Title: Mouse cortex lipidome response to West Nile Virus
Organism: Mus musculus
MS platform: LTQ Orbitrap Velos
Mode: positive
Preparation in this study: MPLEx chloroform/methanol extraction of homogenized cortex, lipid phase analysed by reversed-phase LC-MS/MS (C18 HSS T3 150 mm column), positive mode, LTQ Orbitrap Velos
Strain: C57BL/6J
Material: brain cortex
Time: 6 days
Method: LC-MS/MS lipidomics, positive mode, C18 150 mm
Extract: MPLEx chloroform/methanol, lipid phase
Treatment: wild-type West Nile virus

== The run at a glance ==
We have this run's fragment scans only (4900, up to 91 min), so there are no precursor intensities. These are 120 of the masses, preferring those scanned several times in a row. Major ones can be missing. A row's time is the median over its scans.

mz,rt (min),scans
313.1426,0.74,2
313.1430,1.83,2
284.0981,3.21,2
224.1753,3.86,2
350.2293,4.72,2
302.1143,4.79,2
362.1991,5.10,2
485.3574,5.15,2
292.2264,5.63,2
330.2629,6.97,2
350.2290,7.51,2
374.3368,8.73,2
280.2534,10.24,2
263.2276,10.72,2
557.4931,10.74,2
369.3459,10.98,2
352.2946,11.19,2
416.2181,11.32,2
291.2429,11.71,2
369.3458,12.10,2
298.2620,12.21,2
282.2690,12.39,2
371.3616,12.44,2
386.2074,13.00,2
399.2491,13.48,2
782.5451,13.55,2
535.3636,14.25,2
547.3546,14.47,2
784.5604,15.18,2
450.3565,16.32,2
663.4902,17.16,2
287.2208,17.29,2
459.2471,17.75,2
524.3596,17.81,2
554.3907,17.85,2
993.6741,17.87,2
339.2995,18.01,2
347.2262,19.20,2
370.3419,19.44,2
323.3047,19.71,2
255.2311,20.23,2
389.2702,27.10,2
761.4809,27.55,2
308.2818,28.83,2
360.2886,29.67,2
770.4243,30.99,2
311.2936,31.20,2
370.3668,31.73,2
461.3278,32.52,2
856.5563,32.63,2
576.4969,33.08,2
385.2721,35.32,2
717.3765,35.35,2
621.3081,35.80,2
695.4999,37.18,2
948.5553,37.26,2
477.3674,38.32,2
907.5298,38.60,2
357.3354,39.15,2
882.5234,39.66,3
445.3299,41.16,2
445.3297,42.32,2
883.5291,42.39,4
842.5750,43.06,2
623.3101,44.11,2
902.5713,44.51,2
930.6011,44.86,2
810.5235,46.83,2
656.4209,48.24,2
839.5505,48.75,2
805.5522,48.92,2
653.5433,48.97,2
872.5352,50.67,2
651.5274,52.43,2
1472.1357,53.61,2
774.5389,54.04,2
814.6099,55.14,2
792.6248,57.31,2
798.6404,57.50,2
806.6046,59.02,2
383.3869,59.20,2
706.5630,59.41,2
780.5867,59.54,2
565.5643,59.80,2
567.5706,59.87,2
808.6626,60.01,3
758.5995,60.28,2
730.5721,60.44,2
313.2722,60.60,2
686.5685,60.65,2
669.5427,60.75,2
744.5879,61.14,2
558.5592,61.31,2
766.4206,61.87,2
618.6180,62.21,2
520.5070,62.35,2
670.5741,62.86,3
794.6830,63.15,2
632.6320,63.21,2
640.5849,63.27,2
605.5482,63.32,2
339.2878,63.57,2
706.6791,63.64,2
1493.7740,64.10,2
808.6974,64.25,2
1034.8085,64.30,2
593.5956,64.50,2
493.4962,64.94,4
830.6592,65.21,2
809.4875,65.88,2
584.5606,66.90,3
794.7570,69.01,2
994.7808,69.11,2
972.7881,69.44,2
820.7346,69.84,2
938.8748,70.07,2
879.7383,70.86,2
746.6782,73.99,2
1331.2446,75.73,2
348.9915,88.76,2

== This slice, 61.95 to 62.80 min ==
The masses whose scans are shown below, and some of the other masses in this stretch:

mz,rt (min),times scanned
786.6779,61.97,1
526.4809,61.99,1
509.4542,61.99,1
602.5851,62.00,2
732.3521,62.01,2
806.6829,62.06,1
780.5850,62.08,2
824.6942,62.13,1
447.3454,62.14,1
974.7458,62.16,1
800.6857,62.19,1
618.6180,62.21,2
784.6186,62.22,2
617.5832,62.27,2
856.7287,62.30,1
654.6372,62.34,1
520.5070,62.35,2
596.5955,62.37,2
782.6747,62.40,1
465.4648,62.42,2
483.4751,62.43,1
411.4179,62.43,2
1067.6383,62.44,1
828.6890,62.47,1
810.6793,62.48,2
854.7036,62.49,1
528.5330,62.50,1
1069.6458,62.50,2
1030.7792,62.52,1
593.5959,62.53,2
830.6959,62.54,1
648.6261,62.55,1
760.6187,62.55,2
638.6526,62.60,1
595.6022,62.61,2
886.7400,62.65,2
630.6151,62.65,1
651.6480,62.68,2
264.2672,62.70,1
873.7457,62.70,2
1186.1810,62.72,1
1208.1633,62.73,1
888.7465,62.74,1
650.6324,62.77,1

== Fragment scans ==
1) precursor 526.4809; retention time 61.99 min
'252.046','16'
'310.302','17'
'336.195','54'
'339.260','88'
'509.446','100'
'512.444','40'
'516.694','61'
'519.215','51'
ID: Ion formula probably C32H64NO4+.

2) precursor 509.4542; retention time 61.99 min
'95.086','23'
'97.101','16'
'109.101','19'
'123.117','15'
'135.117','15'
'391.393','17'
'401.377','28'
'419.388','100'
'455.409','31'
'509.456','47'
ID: The ion is C32H61O4+.
Annotated peaks:
509.456 precursor
455.409 C28H55O4+ loss of C4H6
419.388 C28H51O2+ loss of C4H10O2
391.393 C27H51O+
135.117 C10H15+
123.117 C9H15+
109.101 C8H13+
97.101 C7H13+
95.086 C7H11+

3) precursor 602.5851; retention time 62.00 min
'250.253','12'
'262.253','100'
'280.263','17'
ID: The ion is C40H76NO2+. Likely class: Fatty Acyls.
Annotated peaks:
280.263 C18H34NO+
262.253 C18H32N+
250.253 C17H32N+

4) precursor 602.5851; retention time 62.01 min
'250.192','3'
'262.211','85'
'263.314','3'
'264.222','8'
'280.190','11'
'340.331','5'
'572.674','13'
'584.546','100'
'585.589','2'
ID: Reads as inorganic or metal-containing ion.

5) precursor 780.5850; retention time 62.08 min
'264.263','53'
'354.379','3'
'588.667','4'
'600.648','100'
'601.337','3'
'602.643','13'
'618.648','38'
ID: Ion formula probably C45H83NO7P+. This scan alone may not settle the call. Some main peaks are unassigned, so the spectrum may be mixed.

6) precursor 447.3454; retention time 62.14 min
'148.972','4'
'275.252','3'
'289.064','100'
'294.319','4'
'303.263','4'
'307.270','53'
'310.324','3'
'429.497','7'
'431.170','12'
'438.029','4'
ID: The ion is C28H47O4+. This scan alone may not settle the call. Some main peaks are unassigned, so the spectrum may be mixed.

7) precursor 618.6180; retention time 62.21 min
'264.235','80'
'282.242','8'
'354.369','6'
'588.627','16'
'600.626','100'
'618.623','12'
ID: Ion formula probably C41H80NO2+. This scan alone may not settle the call. Some main peaks are unassigned, so the spectrum may be mixed.

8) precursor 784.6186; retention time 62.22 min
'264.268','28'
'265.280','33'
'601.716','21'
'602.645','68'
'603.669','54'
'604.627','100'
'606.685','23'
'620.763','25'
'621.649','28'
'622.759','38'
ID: Ion formula probably C45H87NO7P+.

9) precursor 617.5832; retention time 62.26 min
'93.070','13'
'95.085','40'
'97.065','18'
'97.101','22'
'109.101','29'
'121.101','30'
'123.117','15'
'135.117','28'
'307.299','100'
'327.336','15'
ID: Ranked ion formulas (unconfirmed): C41H77O3+ 0.61. The first would be C41H76O3 as [M+H]+. If C41H77O3+: assigned ions: 307.299 C21H39O+, 135.117 C10H15+, 123.117 C9H15+, 121.101 C9H13+, 109.101 C8H13+, 97.101 C7H13+, 97.065 C6H9O+, 95.085 C7H11+, 93.070 C7H9+.

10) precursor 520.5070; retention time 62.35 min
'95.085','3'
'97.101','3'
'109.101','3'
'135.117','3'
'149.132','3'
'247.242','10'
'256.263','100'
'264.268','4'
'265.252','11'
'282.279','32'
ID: [M+H]+ of C34H65NO2; a weak lead is N-hexadecanoyloctadec-9-enamide, CCCCCCCCC=CCCCCCCCC(=O)NC(=O)CCCCCCCCCCCCCCC or something close to it.
Annotated peaks:
282.279 C18H36NO+
265.252 C18H33O+
256.263 C16H34NO+
247.242 C18H31+

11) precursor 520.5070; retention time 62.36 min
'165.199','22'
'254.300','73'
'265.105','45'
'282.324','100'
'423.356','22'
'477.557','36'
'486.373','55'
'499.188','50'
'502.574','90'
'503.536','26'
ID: The ion is C34H66NO2+. This scan alone may not settle the call. Some main peaks are unassigned, so the spectrum may be mixed.

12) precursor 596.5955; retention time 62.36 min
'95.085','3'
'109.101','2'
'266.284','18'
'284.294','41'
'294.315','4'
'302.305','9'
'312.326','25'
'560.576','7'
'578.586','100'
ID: Lipid Cer 38:0;O2 (C38H77NO3, [M+H]+), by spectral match. Belongs to ceramide.
Annotated peaks:
578.586 C38H76NO2+ loss of H2O
560.576 C38H74NO+ loss of 2 H2O
312.326 C20H42NO+
302.305 C18H40NO2+
294.315 C20H40N+
284.294 C18H38NO+
266.284 C18H36N+
109.101 C8H13+
95.085 C7H11+

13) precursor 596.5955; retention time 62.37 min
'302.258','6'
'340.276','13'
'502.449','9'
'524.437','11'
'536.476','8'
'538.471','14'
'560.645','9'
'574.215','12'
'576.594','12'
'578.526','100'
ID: The ion is C38H78NO3+. This scan alone may not settle the call. Some main peaks are unassigned, so the spectrum may be mixed.

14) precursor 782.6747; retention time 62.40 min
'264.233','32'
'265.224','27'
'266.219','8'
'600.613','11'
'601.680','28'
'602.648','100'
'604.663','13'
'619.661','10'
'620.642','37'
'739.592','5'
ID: Ion formula probably C47H90NO7+. The selected precursor is its M+2 isotope peak.

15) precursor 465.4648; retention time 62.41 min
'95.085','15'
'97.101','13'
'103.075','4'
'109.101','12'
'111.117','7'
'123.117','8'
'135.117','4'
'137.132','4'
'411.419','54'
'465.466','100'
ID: Ion formula probably C31H61O2+. Another ion of the same compound would help confirm this.
Annotated peaks:
465.466 precursor
411.419 C27H55O2+ loss of C4H6
137.132 C10H17+
135.117 C10H15+
123.117 C9H15+
111.117 C8H15+
109.101 C8H13+
103.075 C5H11O2+
97.101 C7H13+
95.085 C7H11+

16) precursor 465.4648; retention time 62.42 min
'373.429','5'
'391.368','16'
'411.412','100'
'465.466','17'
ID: Ion formula probably C31H61O2+. Another ion of the same compound would help confirm this. Some main peaks are unassigned, so the spectrum may be mixed.

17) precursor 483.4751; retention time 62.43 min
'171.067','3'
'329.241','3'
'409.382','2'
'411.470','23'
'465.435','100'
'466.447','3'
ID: Ion formula probably C31H63O3+. This scan alone may not settle the call. Some main peaks are unassigned, so the spectrum may be mixed.

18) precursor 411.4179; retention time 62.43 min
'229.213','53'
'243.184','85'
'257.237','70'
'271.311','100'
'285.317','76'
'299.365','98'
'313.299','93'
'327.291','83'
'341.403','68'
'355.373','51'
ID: Ion formula probably C27H55O2+. This scan alone may not settle the call. Some main peaks are unassigned, so the spectrum may be mixed.

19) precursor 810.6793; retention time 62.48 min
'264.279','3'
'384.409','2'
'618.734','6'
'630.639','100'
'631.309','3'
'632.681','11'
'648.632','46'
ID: Ion formula probably C48H92NO8+.

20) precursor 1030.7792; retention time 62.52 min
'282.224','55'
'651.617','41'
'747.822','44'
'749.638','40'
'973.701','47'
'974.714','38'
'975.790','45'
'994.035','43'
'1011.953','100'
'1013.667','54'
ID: Ion formula probably C61H109NO9P+. This scan alone may not settle the call.

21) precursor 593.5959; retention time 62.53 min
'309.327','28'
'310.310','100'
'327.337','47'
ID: Likely CCCCCCCCCCCCCCCCCC(=O)NCCNC(=O)CCCCCCCCCCCCCCCCC or a close isomer (C38H76N2O2, [M+H]+). Likely class: Fatty Acyls.
Annotated peaks:
327.337 C20H43N2O+
310.310 C20H40NO+
309.327 C20H41N2+

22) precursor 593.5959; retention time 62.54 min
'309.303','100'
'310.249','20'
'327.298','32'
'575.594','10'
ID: Ion formula probably C38H77N2O2+. This scan alone may not settle the call.
Ranked candidates for C38H76N2O2 [M+H]+:
0.38 CCCCCCCCCCCCCCCCCC(=O)NCCNC(=O)CCCCCCCCCCCCCCCCC
0.04 CC(C)CCCCCCCCCCCCCCC(=O)NCCNC(=O)CCCCCCCCCCCCCCC(C)C
0.58 none of these

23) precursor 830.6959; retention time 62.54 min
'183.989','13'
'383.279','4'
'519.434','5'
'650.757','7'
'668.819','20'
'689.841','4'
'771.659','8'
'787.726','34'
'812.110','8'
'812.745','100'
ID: Ion formula probably C48H97NO7P+. This scan alone may not settle the call. Some main peaks are unassigned, so the spectrum may be mixed.

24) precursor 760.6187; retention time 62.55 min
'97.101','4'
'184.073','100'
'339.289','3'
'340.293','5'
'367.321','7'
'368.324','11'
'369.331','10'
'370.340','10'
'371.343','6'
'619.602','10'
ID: Ion formula probably C43H87NO7P+.
Annotated peaks:
619.602 C41H79O3+
367.321 C23H43O3+
184.073 C5H15NO4P+
97.101 C7H13+

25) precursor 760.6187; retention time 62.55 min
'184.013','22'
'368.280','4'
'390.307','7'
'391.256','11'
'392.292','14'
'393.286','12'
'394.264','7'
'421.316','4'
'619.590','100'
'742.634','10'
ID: Ion formula probably C43H87NO7P+.
Annotated peaks:
392.292 C20H43NO4P+
368.280 C21H38NO4+

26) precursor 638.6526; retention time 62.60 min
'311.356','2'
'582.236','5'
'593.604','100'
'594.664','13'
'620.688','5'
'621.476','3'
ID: Reads as inorganic or metal-containing ion.

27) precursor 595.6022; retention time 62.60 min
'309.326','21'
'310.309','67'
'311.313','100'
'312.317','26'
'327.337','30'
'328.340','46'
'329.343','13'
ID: Ion formula probably C38H77N2O2+. The selected precursor is its M+2 isotope peak.

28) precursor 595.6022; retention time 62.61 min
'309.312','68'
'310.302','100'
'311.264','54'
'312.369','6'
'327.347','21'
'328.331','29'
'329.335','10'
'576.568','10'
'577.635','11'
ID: Ion formula probably C38H77N2O2+. The selected precursor is its M+2 isotope peak.

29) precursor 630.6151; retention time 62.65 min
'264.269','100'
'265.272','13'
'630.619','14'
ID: C42H80NO2+; most likely C42H81NO3 as [M+H-H2O]+. No structure assigned.
Annotated peaks:
630.619 precursor
264.269 C18H34N+

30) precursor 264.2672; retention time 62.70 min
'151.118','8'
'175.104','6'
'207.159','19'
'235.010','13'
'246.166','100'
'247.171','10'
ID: Ion formula probably C18H34N+. This scan alone may not settle the call.

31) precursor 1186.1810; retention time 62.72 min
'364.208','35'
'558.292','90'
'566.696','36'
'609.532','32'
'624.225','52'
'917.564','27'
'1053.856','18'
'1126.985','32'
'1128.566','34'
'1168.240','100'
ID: The ion is C76H153N4O4+. Another ion of the same compound would help confirm this. Some main peaks are unassigned, so the spectrum may be mixed.

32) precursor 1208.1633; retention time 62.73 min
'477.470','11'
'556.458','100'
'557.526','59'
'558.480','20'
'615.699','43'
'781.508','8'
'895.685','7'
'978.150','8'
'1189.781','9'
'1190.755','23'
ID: The ion is C76H152N4NaO4+. Another ion of the same compound would help confirm this. Some main peaks are unassigned, so the spectrum may be mixed.

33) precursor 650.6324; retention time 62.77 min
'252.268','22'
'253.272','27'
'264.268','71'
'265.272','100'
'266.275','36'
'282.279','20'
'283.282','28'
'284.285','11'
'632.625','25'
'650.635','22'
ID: Ion formula probably C42H82NO3+. The selected precursor is its M+2 isotope peak.

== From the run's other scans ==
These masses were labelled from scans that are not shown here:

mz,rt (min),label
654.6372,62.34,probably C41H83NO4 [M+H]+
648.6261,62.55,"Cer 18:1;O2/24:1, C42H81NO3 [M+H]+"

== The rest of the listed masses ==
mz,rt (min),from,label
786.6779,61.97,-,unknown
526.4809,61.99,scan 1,tentatively C32H64NO4+
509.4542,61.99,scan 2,C32H61O4+
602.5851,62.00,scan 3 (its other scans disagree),C40H76NO2+
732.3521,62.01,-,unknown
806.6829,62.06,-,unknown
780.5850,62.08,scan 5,tentatively C45H83NO7P+ (the spectrum may be mixed)
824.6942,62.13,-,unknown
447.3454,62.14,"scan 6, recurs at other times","probably C28H47O4+ (the spectrum may be mixed) (perhaps background, or a peak's tail)"
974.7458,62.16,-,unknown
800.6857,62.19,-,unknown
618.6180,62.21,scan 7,tentatively C41H80NO2+ (the spectrum may be mixed)
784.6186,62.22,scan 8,tentatively C45H87NO7P+
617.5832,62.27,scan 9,unknown
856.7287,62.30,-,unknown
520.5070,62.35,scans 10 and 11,"tentatively N-hexadecanoyloctadec-9-enamide or an isomer, C34H65NO2 [M+H]+, usually a lab contaminant"
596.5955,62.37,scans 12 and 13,"putatively Cer 38:0;O2, C38H77NO3 [M+H]+"
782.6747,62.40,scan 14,perhaps an isotope peak of C47H90NO7+
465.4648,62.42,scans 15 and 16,tentatively C31H61O2+
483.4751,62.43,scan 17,tentatively C31H63O3+ (the spectrum may be mixed)
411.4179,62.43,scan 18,tentatively C27H55O2+ (the spectrum may be mixed)
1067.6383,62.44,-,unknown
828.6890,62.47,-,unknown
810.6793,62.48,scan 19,tentatively C48H92NO8+
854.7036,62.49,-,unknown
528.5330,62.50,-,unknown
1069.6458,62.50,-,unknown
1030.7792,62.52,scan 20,tentatively C61H109NO9P+
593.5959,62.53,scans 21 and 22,"likely CCCCCCCCCCCCCCCCCC(=O)NCCNC(=O)CCCCCCCCCCCCCCCCC or an isomer, C38H76N2O2 [M+H]+, usually a lab contaminant"
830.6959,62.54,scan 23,tentatively C48H97NO7P+ (the spectrum may be mixed)
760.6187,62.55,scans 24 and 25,tentatively C43H87NO7P+
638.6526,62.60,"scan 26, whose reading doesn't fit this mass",unknown
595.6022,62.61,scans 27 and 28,perhaps an isotope peak of C38H77N2O2+
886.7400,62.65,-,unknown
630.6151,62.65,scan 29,probably C42H81NO3 [M+H-H2O]+
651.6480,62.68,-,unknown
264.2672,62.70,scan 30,tentatively C18H34N+
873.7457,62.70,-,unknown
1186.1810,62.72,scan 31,probably C76H153N4O4+ (the spectrum may be mixed)
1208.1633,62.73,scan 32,probably C76H152N4NaO4+ (the spectrum may be mixed)
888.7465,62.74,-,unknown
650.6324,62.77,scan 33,perhaps an isotope peak of C42H82NO3+